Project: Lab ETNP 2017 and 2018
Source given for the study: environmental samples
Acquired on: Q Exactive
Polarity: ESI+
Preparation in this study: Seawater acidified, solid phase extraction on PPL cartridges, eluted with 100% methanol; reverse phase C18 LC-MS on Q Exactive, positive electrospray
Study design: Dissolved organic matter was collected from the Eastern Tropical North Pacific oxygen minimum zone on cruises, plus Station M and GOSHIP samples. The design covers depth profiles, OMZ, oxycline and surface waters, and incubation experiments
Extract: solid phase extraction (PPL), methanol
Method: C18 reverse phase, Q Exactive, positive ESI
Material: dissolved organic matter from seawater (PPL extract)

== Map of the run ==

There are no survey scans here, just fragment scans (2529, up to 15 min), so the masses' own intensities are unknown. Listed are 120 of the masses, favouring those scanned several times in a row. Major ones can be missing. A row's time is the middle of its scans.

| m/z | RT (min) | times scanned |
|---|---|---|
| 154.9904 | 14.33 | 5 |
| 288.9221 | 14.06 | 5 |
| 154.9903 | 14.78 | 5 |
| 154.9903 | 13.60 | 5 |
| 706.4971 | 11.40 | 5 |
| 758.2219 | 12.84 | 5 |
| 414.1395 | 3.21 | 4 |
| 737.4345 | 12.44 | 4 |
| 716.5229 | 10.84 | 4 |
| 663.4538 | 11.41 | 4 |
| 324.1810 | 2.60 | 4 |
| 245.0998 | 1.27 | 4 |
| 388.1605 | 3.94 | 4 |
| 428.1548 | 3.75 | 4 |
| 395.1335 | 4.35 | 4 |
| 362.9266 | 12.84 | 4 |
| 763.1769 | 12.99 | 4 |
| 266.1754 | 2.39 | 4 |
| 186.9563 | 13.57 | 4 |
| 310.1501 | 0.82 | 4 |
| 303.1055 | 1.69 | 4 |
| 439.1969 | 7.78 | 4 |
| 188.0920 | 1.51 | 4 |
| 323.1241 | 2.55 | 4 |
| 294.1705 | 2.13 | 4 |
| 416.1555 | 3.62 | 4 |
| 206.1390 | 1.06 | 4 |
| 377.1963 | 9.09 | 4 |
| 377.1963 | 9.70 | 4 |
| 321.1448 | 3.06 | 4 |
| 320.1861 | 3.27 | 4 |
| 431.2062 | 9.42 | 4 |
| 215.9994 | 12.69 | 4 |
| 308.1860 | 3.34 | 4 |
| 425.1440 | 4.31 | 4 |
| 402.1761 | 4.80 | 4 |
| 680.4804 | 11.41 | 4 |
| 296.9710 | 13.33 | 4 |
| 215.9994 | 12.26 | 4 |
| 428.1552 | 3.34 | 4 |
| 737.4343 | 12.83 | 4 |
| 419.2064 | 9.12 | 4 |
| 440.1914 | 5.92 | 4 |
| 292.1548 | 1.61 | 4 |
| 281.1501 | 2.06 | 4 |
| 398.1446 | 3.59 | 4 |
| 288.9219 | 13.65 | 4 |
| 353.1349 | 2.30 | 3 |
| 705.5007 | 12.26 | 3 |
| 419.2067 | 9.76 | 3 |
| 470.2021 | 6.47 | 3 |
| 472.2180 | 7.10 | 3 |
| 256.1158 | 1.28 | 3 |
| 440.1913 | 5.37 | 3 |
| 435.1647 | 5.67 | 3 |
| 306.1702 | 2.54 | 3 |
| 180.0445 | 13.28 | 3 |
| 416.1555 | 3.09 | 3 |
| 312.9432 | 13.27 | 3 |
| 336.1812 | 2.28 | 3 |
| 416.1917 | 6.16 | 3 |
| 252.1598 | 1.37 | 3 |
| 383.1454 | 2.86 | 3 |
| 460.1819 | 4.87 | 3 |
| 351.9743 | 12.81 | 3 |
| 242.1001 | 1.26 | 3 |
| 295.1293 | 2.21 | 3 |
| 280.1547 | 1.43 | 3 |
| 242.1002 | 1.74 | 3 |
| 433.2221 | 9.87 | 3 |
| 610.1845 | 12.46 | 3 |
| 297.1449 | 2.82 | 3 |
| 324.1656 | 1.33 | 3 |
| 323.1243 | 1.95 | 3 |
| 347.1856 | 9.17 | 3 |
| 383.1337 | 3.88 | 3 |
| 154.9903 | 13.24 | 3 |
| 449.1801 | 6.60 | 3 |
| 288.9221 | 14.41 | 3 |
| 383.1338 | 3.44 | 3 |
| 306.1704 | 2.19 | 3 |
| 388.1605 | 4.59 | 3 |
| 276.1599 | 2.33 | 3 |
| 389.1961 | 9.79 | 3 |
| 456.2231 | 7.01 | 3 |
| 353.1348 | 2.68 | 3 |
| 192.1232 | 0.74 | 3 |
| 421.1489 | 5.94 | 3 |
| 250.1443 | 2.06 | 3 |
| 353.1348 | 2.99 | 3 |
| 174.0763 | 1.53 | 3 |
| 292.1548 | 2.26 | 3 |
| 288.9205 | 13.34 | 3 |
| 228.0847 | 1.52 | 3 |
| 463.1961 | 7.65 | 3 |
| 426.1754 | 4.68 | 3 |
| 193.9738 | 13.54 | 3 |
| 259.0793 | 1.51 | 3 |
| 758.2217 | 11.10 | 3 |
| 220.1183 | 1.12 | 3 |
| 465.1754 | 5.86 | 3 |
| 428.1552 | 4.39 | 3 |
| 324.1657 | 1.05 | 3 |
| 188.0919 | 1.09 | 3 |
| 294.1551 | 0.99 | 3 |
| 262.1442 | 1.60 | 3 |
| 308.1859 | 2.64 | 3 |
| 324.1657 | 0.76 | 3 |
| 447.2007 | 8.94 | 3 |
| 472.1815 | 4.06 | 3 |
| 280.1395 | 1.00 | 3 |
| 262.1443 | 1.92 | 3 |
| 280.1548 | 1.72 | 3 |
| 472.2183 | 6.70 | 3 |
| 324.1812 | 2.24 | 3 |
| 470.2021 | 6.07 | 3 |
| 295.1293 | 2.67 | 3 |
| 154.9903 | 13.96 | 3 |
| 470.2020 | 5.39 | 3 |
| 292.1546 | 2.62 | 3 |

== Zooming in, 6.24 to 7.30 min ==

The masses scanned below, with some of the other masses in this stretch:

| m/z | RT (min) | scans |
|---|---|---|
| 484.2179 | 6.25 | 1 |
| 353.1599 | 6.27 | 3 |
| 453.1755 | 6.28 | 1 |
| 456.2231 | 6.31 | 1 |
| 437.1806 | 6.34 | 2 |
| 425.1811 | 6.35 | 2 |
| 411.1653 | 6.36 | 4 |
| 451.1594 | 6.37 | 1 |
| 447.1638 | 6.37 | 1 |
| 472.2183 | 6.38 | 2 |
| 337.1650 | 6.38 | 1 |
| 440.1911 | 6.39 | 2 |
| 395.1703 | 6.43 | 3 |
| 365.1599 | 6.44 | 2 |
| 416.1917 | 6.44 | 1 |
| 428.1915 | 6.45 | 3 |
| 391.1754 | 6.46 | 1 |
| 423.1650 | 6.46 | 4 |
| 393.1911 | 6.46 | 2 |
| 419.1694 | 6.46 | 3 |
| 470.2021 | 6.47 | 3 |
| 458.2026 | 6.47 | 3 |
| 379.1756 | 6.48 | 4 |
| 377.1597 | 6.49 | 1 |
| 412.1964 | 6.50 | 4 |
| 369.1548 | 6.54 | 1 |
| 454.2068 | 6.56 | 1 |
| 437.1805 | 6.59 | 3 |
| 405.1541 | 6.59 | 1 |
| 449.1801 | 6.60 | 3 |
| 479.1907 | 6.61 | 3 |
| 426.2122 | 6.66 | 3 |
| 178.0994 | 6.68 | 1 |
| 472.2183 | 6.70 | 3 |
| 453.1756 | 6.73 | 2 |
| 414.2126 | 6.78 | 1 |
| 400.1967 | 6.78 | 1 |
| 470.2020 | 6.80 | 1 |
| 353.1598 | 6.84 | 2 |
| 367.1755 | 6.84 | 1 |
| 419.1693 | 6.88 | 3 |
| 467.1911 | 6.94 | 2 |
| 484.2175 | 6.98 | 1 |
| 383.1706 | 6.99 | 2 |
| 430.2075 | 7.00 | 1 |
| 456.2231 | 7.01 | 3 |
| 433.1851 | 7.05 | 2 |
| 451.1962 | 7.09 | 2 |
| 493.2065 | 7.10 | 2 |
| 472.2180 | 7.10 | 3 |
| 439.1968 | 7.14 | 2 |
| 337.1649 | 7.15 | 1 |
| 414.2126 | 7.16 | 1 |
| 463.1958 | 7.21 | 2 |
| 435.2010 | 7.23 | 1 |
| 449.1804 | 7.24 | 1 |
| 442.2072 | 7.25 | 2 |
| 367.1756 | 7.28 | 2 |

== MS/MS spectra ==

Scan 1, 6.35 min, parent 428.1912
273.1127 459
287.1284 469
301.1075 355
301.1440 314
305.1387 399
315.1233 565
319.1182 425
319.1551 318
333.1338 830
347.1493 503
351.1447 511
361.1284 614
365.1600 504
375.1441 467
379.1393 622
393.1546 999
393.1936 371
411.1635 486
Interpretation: Likely formula C20H26O9 ([M+NH4]+, ion C20H30NO9+). Confidence 0.95.
Peak formulas, by exact mass:
393.1546 C20H25O8+
379.1393 C19H23O8+
375.1441 C20H23O7+
365.1600 C19H25O7+
361.1284 C19H21O7+
351.1447 C18H23O7+
347.1493 C19H23O6+
333.1338 C18H21O6+
319.1551 C18H23O5+
319.1182 C17H19O6+
315.1233 C18H19O5+
305.1387 C17H21O5+
301.1440 C18H21O4+
301.1075 C17H17O5+
287.1284 C17H19O4+

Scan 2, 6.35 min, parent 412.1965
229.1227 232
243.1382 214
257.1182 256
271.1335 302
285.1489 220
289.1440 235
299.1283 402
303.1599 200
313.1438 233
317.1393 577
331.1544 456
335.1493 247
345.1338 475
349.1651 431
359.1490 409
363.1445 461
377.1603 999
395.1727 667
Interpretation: Likely formula C20H26O8 ([M+NH4]+, ion C20H30NO8+). Confidence 0.97.
Peak formulas, by exact mass:
377.1603 C20H25O7+
363.1445 C19H23O7+
359.1490 C20H23O6+
349.1651 C19H25O6+
345.1338 C19H21O6+
335.1493 C18H23O6+
331.1544 C19H23O5+
317.1393 C18H21O5+
313.1438 C19H21O4+
303.1599 C18H23O4+
299.1283 C18H19O4+
289.1440 C17H21O4+
285.1489 C18H21O3+
271.1335 C17H19O3+
243.1382 C16H19O2+
229.1227 C15H17O2+

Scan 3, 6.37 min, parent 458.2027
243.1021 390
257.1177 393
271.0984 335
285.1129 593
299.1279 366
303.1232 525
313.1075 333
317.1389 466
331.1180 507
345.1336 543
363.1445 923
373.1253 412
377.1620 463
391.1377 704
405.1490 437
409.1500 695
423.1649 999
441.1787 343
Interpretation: Likely formula C21H28O10 ([M+NH4]+, ion C21H32NO10+). Confidence 0.97.
Peak formulas, by exact mass:
423.1649 C21H27O9+
409.1500 C20H25O9+
363.1445 C19H23O7+
345.1336 C19H21O6+
331.1180 C18H19O6+
317.1389 C18H21O5+
313.1075 C18H17O5+
299.1279 C18H19O4+
243.1021 C15H15O3+

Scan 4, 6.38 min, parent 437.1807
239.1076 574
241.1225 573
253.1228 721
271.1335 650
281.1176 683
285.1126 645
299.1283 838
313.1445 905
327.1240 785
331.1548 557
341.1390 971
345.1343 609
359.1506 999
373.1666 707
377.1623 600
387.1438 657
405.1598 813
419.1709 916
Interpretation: Likely formula C22H28O9 ([M+H]+, ion C22H29O9+). Confidence 0.96.
Peak formulas, by exact mass:
419.1709 C22H27O8+
387.1438 C21H23O7+
359.1506 C20H23O6+
345.1343 C19H21O6+
341.1390 C20H21O5+
331.1548 C19H23O5+
327.1240 C19H19O5+
313.1445 C19H21O4+
299.1283 C18H19O4+
285.1126 C17H17O4+
271.1335 C17H19O3+
253.1228 C17H17O2+
241.1225 C16H17O2+
239.1076 C16H15O2+

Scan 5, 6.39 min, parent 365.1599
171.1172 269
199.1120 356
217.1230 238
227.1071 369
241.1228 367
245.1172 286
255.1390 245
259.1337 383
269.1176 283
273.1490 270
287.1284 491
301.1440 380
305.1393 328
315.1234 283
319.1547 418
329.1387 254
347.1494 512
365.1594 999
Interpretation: Ion formula C19H25O7+; adduct and structure open. Confidence 1.00.
Peak formulas, by exact mass:
365.1594 C19H25O7+ precursor
347.1494 C19H23O6+
329.1387 C19H21O5+
319.1547 C18H23O5+
315.1234 C18H19O5+
305.1393 C17H21O5+
301.1440 C18H21O4+
287.1284 C17H19O4+
273.1490 C17H21O3+
269.1176 C17H17O3+
259.1337 C16H19O3+
255.1390 C17H19O2+
245.1172 C15H17O3+
241.1228 C16H17O2+
227.1071 C15H15O2+
217.1230 C14H17O2+
199.1120 C14H15O+
171.1172 C13H15+

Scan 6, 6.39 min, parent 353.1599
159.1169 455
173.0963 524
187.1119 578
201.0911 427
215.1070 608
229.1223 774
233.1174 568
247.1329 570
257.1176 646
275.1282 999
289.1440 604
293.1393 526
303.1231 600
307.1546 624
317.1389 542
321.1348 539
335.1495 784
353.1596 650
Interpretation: Ion formula C18H25O7+; adduct and structure open. Confidence 1.00.
Peak formulas, by exact mass:
353.1596 C18H25O7+ precursor
335.1495 C18H23O6+
321.1348 C17H21O6+
317.1389 C18H21O5+
307.1546 C17H23O5+
303.1231 C17H19O5+
293.1393 C16H21O5+
289.1440 C17H21O4+
275.1282 C16H19O4+
257.1176 C16H17O3+
247.1329 C15H19O3+
233.1174 C14H17O3+
229.1223 C15H17O2+
215.1070 C14H15O2+
201.0911 C13H13O2+
187.1119 C13H15O+
173.0963 C12H13O+
159.1169 C12H15+

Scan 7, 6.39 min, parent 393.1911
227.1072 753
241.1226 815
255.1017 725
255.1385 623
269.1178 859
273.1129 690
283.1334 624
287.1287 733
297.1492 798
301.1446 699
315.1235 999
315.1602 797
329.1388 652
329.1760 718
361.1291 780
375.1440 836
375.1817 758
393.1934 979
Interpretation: Ion formula C21H29O7+; adduct and structure open. Confidence 0.91.
Peak formulas, by exact mass:
393.1934 C21H29O7+ precursor
375.1817 C21H27O6+
329.1760 C20H25O4+
329.1388 C19H21O5+
315.1602 C19H23O4+
315.1235 C18H19O5+
301.1446 C18H21O4+
297.1492 C19H21O3+
287.1287 C17H19O4+
283.1334 C18H19O3+
273.1129 C16H17O4+
255.1385 C17H19O2+
241.1226 C16H17O2+
227.1072 C15H15O2+

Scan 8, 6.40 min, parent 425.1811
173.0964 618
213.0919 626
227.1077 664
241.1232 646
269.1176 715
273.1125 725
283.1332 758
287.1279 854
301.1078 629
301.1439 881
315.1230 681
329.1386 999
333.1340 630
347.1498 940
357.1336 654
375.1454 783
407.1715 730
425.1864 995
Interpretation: Ion formula C21H29O9+; adduct and structure open. Confidence 1.00.
Peak formulas, by exact mass:
407.1715 C21H27O8+
375.1454 C20H23O7+
357.1336 C20H21O6+
347.1498 C19H23O6+
333.1340 C18H21O6+
329.1386 C19H21O5+
315.1230 C18H19O5+
301.1439 C18H21O4+
287.1279 C17H19O4+
283.1332 C18H19O3+
273.1125 C16H17O4+
241.1232 C16H17O2+
227.1077 C15H15O2+
213.0919 C14H13O2+
173.0964 C12H13O+

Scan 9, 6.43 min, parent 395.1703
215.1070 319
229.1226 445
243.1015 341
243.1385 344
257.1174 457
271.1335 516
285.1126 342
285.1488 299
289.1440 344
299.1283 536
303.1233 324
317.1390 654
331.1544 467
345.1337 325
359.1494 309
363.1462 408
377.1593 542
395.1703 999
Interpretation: Ion formula C20H27O8+; adduct and structure open. Confidence 1.00.
Peak formulas, by exact mass:
395.1703 C20H27O8+ precursor
377.1593 C20H25O7+
359.1494 C20H23O6+
345.1337 C19H21O6+
331.1544 C19H23O5+
317.1390 C18H21O5+
303.1233 C17H19O5+
299.1283 C18H19O4+
289.1440 C17H21O4+
285.1488 C18H21O3+
285.1126 C17H17O4+
271.1335 C17H19O3+
257.1174 C16H17O3+
243.1385 C16H19O2+
243.1015 C15H15O3+
229.1226 C15H17O2+
215.1070 C14H15O2+

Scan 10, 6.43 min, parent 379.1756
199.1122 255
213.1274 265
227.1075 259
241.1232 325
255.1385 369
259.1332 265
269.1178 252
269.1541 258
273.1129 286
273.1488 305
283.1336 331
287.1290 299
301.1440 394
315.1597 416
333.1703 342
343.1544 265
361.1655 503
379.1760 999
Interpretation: Ion formula C20H27O7+; adduct and structure open. Confidence 1.00.
Peak formulas, by exact mass:
379.1760 C20H27O7+ precursor
361.1655 C20H25O6+
343.1544 C20H23O5+
333.1703 C19H25O5+
315.1597 C19H23O4+
301.1440 C18H21O4+
287.1290 C17H19O4+
283.1336 C18H19O3+
273.1488 C17H21O3+
273.1129 C16H17O4+
269.1541 C18H21O2+
269.1178 C17H17O3+
259.1332 C16H19O3+
255.1385 C17H19O2+
241.1232 C16H17O2+
227.1075 C15H15O2+
213.1274 C15H17O+
199.1122 C14H15O+

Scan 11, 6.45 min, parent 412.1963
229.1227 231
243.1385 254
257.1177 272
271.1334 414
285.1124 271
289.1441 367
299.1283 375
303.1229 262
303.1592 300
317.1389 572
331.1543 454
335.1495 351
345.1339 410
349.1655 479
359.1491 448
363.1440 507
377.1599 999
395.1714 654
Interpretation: Likely formula C20H26O8 ([M+NH4]+, ion C20H30NO8+). Confidence 0.97.
Peak formulas, by exact mass:
395.1714 C20H27O8+
377.1599 C20H25O7+
363.1440 C19H23O7+
359.1491 C20H23O6+
349.1655 C19H25O6+
345.1339 C19H21O6+
335.1495 C18H23O6+
331.1543 C19H23O5+
317.1389 C18H21O5+
303.1592 C18H23O4+
303.1229 C17H19O5+
299.1283 C18H19O4+
289.1441 C17H21O4+
285.1124 C17H17O4+
271.1334 C17H19O3+
243.1385 C16H19O2+
229.1227 C15H17O2+

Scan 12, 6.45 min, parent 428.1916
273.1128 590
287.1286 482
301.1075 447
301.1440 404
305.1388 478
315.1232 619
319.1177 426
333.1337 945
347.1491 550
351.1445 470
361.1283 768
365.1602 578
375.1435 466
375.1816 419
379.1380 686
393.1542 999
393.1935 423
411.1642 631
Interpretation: Likely formula C20H26O9 ([M+NH4]+, ion C20H30NO9+). Confidence 0.95.
Peak formulas, by exact mass:
411.1642 C20H27O9+
393.1542 C20H25O8+
375.1435 C20H23O7+
365.1602 C19H25O7+
361.1283 C19H21O7+
351.1445 C18H23O7+
347.1491 C19H23O6+
333.1337 C18H21O6+
319.1177 C17H19O6+
315.1232 C18H19O5+
305.1388 C17H21O5+
301.1440 C18H21O4+
301.1075 C17H17O5+
287.1286 C17H19O4+

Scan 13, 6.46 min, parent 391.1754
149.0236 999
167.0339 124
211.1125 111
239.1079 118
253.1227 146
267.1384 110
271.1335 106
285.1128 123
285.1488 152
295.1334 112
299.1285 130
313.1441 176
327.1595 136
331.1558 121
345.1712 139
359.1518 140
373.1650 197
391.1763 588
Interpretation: Ion formula C21H27O7+; adduct and structure open. Confidence 1.00.
Peak formulas, by exact mass:
391.1763 C21H27O7+ precursor
373.1650 C21H25O6+
345.1712 C20H25O5+
327.1595 C20H23O4+
313.1441 C19H21O4+
299.1285 C18H19O4+
295.1334 C19H19O3+
285.1488 C18H21O3+
285.1128 C17H17O4+
271.1335 C17H19O3+
267.1384 C18H19O2+
253.1227 C17H17O2+
239.1079 C16H15O2+
211.1125 C15H15O+
167.0339 C8H7O4+
149.0236 C8H5O3+

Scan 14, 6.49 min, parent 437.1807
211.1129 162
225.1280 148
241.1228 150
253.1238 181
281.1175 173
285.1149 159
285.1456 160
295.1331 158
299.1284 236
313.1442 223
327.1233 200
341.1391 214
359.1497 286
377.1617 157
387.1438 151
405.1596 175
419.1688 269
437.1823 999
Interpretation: Likely formula C22H28O9 ([M+H]+, ion C22H29O9+). Confidence 0.96.
Peak formulas, by exact mass:
437.1823 C22H29O9+ precursor
387.1438 C21H23O7+
359.1497 C20H23O6+
341.1391 C20H21O5+
327.1233 C19H19O5+
313.1442 C19H21O4+
299.1284 C18H19O4+
295.1331 C19H19O3+
241.1228 C16H17O2+
225.1280 C16H17O+
211.1129 C15H15O+

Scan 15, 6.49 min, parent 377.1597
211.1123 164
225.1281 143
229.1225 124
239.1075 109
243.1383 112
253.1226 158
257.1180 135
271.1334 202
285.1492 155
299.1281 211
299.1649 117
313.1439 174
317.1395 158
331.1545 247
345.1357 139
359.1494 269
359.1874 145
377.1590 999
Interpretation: Ion formula C20H25O7+; adduct and structure open. Confidence 1.00.
Peak formulas, by exact mass:
377.1590 C20H25O7+ precursor
359.1494 C20H23O6+
331.1545 C19H23O5+
317.1395 C18H21O5+
313.1439 C19H21O4+
299.1649 C19H23O3+
299.1281 C18H19O4+
285.1492 C18H21O3+
271.1334 C17H19O3+
257.1180 C16H17O3+
253.1226 C17H17O2+
243.1383 C16H19O2+
239.1075 C16H15O2+
229.1225 C15H17O2+
225.1281 C16H17O+
211.1123 C15H15O+

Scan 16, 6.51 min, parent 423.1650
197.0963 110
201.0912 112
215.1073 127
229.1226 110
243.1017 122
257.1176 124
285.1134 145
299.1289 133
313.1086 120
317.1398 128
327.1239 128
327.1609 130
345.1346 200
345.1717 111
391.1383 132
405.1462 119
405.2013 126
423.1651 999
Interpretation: Ion formula C21H27O9+; adduct and structure open. Confidence 1.00.
Peak formulas, by exact mass:
423.1651 C21H27O9+ precursor
391.1383 C20H23O8+
345.1346 C19H21O6+
327.1239 C19H19O5+
317.1398 C18H21O5+
313.1086 C18H17O5+
299.1289 C18H19O4+
285.1134 C17H17O4+
257.1176 C16H17O3+
243.1017 C15H15O3+
229.1226 C15H17O2+
215.1073 C14H15O2+
201.0912 C13H13O2+
197.0963 C14H13O+

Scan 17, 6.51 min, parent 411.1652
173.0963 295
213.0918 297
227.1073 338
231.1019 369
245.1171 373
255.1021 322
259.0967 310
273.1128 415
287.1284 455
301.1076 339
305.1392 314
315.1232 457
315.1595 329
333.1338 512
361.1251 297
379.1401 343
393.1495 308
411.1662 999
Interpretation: Ion formula C20H27O9+; adduct and structure open. Confidence 1.00.
Peak formulas, by exact mass:
411.1662 C20H27O9+ precursor
379.1401 C19H23O8+
333.1338 C18H21O6+
315.1595 C19H23O4+
315.1232 C18H19O5+
305.1392 C17H21O5+
301.1076 C17H17O5+
287.1284 C17H19O4+
273.1128 C16H17O4+
259.0967 C15H15O4+
245.1171 C15H17O3+
231.1019 C14H15O3+
227.1073 C15H15O2+
213.0918 C14H13O2+
173.0963 C12H13O+

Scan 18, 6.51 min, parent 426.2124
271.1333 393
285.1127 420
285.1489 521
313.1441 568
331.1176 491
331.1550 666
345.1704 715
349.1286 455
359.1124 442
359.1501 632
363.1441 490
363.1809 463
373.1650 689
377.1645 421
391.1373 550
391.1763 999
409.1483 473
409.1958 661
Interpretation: Likely formula C21H28O8 ([M+NH4]+, ion C21H32NO8+). Confidence 0.96.
Peak formulas, by exact mass:
391.1763 C21H27O7+
373.1650 C21H25O6+
363.1809 C20H27O6+
363.1441 C19H23O7+
359.1501 C20H23O6+
349.1286 C18H21O7+
345.1704 C20H25O5+
331.1550 C19H23O5+
331.1176 C18H19O6+
313.1441 C19H21O4+
285.1489 C18H21O3+

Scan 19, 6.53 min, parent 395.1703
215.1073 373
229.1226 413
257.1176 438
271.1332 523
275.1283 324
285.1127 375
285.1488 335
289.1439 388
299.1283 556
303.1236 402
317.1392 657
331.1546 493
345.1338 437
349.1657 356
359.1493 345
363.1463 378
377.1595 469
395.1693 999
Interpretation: Ion formula C20H27O8+; adduct and structure open. Confidence 1.00.
Peak formulas, by exact mass:
395.1693 C20H27O8+ precursor
377.1595 C20H25O7+
359.1493 C20H23O6+
349.1657 C19H25O6+
345.1338 C19H21O6+
331.1546 C19H23O5+
317.1392 C18H21O5+
303.1236 C17H19O5+
299.1283 C18H19O4+
289.1439 C17H21O4+
285.1488 C18H21O3+
285.1127 C17H17O4+
275.1283 C16H19O4+
271.1332 C17H19O3+
257.1176 C16H17O3+
229.1226 C15H17O2+
215.1073 C14H15O2+

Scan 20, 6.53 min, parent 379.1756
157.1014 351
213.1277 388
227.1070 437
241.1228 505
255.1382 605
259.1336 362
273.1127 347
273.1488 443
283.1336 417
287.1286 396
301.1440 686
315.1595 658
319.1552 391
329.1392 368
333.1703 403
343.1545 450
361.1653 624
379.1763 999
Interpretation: Ion formula C20H27O7+; adduct and structure open. Confidence 1.00.
Peak formulas, by exact mass:
379.1763 C20H27O7+ precursor
361.1653 C20H25O6+
343.1545 C20H23O5+
333.1703 C19H25O5+
329.1392 C19H21O5+
319.1552 C18H23O5+
315.1595 C19H23O4+
301.1440 C18H21O4+
287.1286 C17H19O4+
283.1336 C18H19O3+
273.1488 C17H21O3+
273.1127 C16H17O4+
259.1336 C16H19O3+
255.1382 C17H19O2+
241.1228 C16H17O2+
227.1070 C15H15O2+
213.1277 C15H17O+
157.1014 C12H13+

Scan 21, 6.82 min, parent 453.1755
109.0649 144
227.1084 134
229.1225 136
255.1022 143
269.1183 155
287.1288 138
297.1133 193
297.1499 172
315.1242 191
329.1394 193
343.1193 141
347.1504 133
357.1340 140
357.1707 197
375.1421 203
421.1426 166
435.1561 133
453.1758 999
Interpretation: Likely formula C22H28O10 ([M+H]+, ion C22H29O10+). Confidence 0.84.
Peak formulas, by exact mass:
453.1758 C22H29O10+ precursor
357.1707 C21H25O5+
357.1340 C20H21O6+
347.1504 C19H23O6+
343.1193 C19H19O6+
329.1394 C19H21O5+
315.1242 C18H19O5+
297.1499 C19H21O3+
287.1288 C17H19O4+
269.1183 C17H17O3+
255.1022 C16H15O3+
229.1225 C15H17O2+
109.0649 C7H9O+

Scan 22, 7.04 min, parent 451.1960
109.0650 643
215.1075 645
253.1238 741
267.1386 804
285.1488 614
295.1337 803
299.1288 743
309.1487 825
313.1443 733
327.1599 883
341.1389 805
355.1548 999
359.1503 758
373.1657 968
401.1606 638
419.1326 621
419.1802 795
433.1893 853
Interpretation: Ion formula C23H31O9+; adduct and structure open. Confidence 0.99.
Peak formulas, by exact mass:
401.1606 C22H25O7+
373.1657 C21H25O6+
359.1503 C20H23O6+
355.1548 C21H23O5+
341.1389 C20H21O5+
327.1599 C20H23O4+
313.1443 C19H21O4+
309.1487 C20H21O3+
299.1288 C18H19O4+
285.1488 C18H21O3+
267.1386 C18H19O2+
215.1075 C14H15O2+
109.0650 C7H9O+

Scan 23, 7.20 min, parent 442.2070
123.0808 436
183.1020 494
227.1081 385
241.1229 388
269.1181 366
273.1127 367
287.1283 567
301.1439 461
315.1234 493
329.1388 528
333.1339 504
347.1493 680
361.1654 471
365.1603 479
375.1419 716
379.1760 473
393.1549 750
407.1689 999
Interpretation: Ion formula C21H32NO9+; adduct and structure open. Confidence 1.00.
Peak formulas, by exact mass:
393.1549 C20H25O8+
379.1760 C20H27O7+
365.1603 C19H25O7+
361.1654 C20H25O6+
347.1493 C19H23O6+
333.1339 C18H21O6+
329.1388 C19H21O5+
315.1234 C18H19O5+
301.1439 C18H21O4+
241.1229 C16H17O2+
183.1020 C10H15O3+
123.0808 C8H11O+

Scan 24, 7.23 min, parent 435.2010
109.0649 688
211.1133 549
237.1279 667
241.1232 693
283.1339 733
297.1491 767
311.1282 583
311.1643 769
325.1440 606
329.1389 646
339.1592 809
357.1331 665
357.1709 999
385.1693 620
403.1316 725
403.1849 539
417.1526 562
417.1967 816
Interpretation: Best ion formula, uncertain: C23H31O8+. Confidence 0.79.
Peak formulas, by exact mass:
357.1709 C21H25O5+
357.1331 C20H21O6+
339.1592 C21H23O4+
329.1389 C19H21O5+
325.1440 C20H21O4+
311.1643 C20H23O3+
297.1491 C19H21O3+
283.1339 C18H19O3+
241.1232 C16H17O2+
237.1279 C17H17O+
109.0649 C7H9O+

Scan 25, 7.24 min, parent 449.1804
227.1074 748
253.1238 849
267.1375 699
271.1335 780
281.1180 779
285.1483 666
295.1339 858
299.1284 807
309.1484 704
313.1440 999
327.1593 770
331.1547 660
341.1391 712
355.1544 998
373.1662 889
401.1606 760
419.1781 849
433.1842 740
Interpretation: Likely metal adduct ion. Confidence 0.60.

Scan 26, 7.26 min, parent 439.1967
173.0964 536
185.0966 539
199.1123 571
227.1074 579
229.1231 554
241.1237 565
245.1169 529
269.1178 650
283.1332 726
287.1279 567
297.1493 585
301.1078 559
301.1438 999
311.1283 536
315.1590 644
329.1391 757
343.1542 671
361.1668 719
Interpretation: Best ion formula, uncertain: C22H31O9+. Confidence 0.90.
Peak formulas, by exact mass:
343.1542 C20H23O5+
329.1391 C19H21O5+
315.1590 C19H23O4+
311.1283 C19H19O4+
301.1438 C18H21O4+
297.1493 C19H21O3+
287.1279 C17H19O4+
245.1169 C15H17O3+
229.1231 C15H17O2+
227.1074 C15H15O2+
199.1123 C14H15O+
185.0966 C13H13O+
173.0964 C12H13O+

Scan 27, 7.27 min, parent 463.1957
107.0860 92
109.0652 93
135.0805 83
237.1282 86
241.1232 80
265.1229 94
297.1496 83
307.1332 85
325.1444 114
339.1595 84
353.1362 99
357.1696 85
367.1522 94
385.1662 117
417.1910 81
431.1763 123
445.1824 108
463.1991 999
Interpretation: Best ion formula, uncertain: C24H31O9+. A better scan would help confirm this. Confidence 0.79.
Peak formulas, by exact mass:
463.1991 C24H31O9+ precursor
417.1910 C23H29O7+
385.1662 C22H25O6+
357.1696 C21H25O5+
339.1595 C21H23O4+
325.1444 C20H21O4+
297.1496 C19H21O3+
265.1229 C18H17O2+
241.1232 C16H17O2+
237.1282 C17H17O+
135.0805 C9H11O+
109.0652 C7H9O+
107.0860 C8H11+

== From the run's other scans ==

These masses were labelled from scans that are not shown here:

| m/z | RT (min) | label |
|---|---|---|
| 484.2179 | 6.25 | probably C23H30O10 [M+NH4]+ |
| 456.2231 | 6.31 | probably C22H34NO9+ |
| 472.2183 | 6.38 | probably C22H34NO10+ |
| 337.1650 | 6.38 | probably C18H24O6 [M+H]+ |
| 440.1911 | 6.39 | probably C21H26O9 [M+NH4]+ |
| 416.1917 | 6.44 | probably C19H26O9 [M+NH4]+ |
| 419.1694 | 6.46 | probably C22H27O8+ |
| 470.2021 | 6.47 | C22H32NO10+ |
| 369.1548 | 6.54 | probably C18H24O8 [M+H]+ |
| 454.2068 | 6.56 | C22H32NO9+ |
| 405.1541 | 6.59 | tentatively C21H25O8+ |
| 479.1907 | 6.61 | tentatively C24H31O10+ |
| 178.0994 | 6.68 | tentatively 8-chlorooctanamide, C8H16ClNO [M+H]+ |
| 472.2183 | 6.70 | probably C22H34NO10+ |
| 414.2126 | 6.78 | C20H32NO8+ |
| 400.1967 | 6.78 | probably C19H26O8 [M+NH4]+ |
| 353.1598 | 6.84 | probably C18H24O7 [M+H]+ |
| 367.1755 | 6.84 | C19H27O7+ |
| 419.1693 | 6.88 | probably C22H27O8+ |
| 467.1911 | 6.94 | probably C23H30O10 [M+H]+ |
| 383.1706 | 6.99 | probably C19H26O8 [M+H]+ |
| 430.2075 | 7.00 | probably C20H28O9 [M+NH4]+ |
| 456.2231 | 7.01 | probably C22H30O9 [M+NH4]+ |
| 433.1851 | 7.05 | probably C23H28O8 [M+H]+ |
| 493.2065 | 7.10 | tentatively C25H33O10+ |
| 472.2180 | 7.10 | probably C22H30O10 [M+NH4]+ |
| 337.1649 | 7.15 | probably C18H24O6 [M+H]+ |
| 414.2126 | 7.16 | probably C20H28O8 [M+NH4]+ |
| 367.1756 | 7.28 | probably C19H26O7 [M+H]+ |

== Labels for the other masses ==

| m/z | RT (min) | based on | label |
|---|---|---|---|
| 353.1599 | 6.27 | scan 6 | C18H25O7+ |
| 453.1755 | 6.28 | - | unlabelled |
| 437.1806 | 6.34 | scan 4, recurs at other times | probably C22H28O9 [M+H]+ (perhaps background, or a peak's tail) |
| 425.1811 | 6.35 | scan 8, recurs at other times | C21H29O9+ (perhaps background, or a peak's tail) |
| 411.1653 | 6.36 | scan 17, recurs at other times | C20H27O9+ (perhaps background, or a peak's tail) |
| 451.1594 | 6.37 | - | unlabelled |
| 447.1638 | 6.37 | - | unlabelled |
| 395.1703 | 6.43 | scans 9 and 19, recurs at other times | C20H27O8+ (perhaps background, or a peak's tail) |
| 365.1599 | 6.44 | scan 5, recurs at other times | C19H25O7+ (perhaps background, or a peak's tail) |
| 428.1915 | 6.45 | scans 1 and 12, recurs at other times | probably C20H26O9 [M+NH4]+ (perhaps background, or a peak's tail) |
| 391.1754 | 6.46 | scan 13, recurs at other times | C21H27O7+ (perhaps background, or a peak's tail) |
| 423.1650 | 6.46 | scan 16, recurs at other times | C21H27O9+ (perhaps background, or a peak's tail) |
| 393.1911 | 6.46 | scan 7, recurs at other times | C21H29O7+ (perhaps background, or a peak's tail) |
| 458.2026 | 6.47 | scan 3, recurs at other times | probably C21H28O10 [M+NH4]+ (perhaps background, or a peak's tail) |
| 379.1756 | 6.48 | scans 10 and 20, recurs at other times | C20H27O7+ (perhaps background, or a peak's tail) |
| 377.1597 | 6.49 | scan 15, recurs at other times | C20H25O7+ (perhaps background, or a peak's tail) |
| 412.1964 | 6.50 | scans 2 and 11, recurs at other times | probably C20H26O8 [M+NH4]+ (perhaps background, or a peak's tail) |
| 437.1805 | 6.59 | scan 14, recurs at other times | probably C22H28O9 [M+H]+ (perhaps background, or a peak's tail) |
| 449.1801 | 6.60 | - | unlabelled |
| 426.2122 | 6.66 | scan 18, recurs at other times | probably C21H28O8 [M+NH4]+ (perhaps background, or a peak's tail) |
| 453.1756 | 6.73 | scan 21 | probably C22H28O10 [M+H]+ |
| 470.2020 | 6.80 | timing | probably [M+NH4]+ of the molecule that gives 453.1756 (C22H28O10) |
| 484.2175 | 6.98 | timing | probably [M+NH4]+ of the molecule that gives 467.1911 (C23H30O10) |
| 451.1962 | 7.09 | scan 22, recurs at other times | C23H31O9+ (perhaps background, or a peak's tail) |
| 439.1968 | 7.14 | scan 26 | tentatively C22H31O9+ |
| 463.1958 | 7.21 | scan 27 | tentatively C24H31O9+ |
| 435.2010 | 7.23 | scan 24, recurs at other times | tentatively C23H31O8+ (perhaps background, or a peak's tail) |
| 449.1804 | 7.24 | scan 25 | probably a metal adduct ion |
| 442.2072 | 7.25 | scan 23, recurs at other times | C21H32NO9+ (perhaps background, or a peak's tail) |

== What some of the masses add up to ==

- At 6.73 min, 2 masses probably come from one molecule, C22H28O10: 453.1756 [M+H]+ and 470.2020 [M+NH4]+.
- At 6.94 min, 2 masses probably come from one molecule, C23H30O10: 467.1911 [M+H]+ and 484.2175 [M+NH4]+.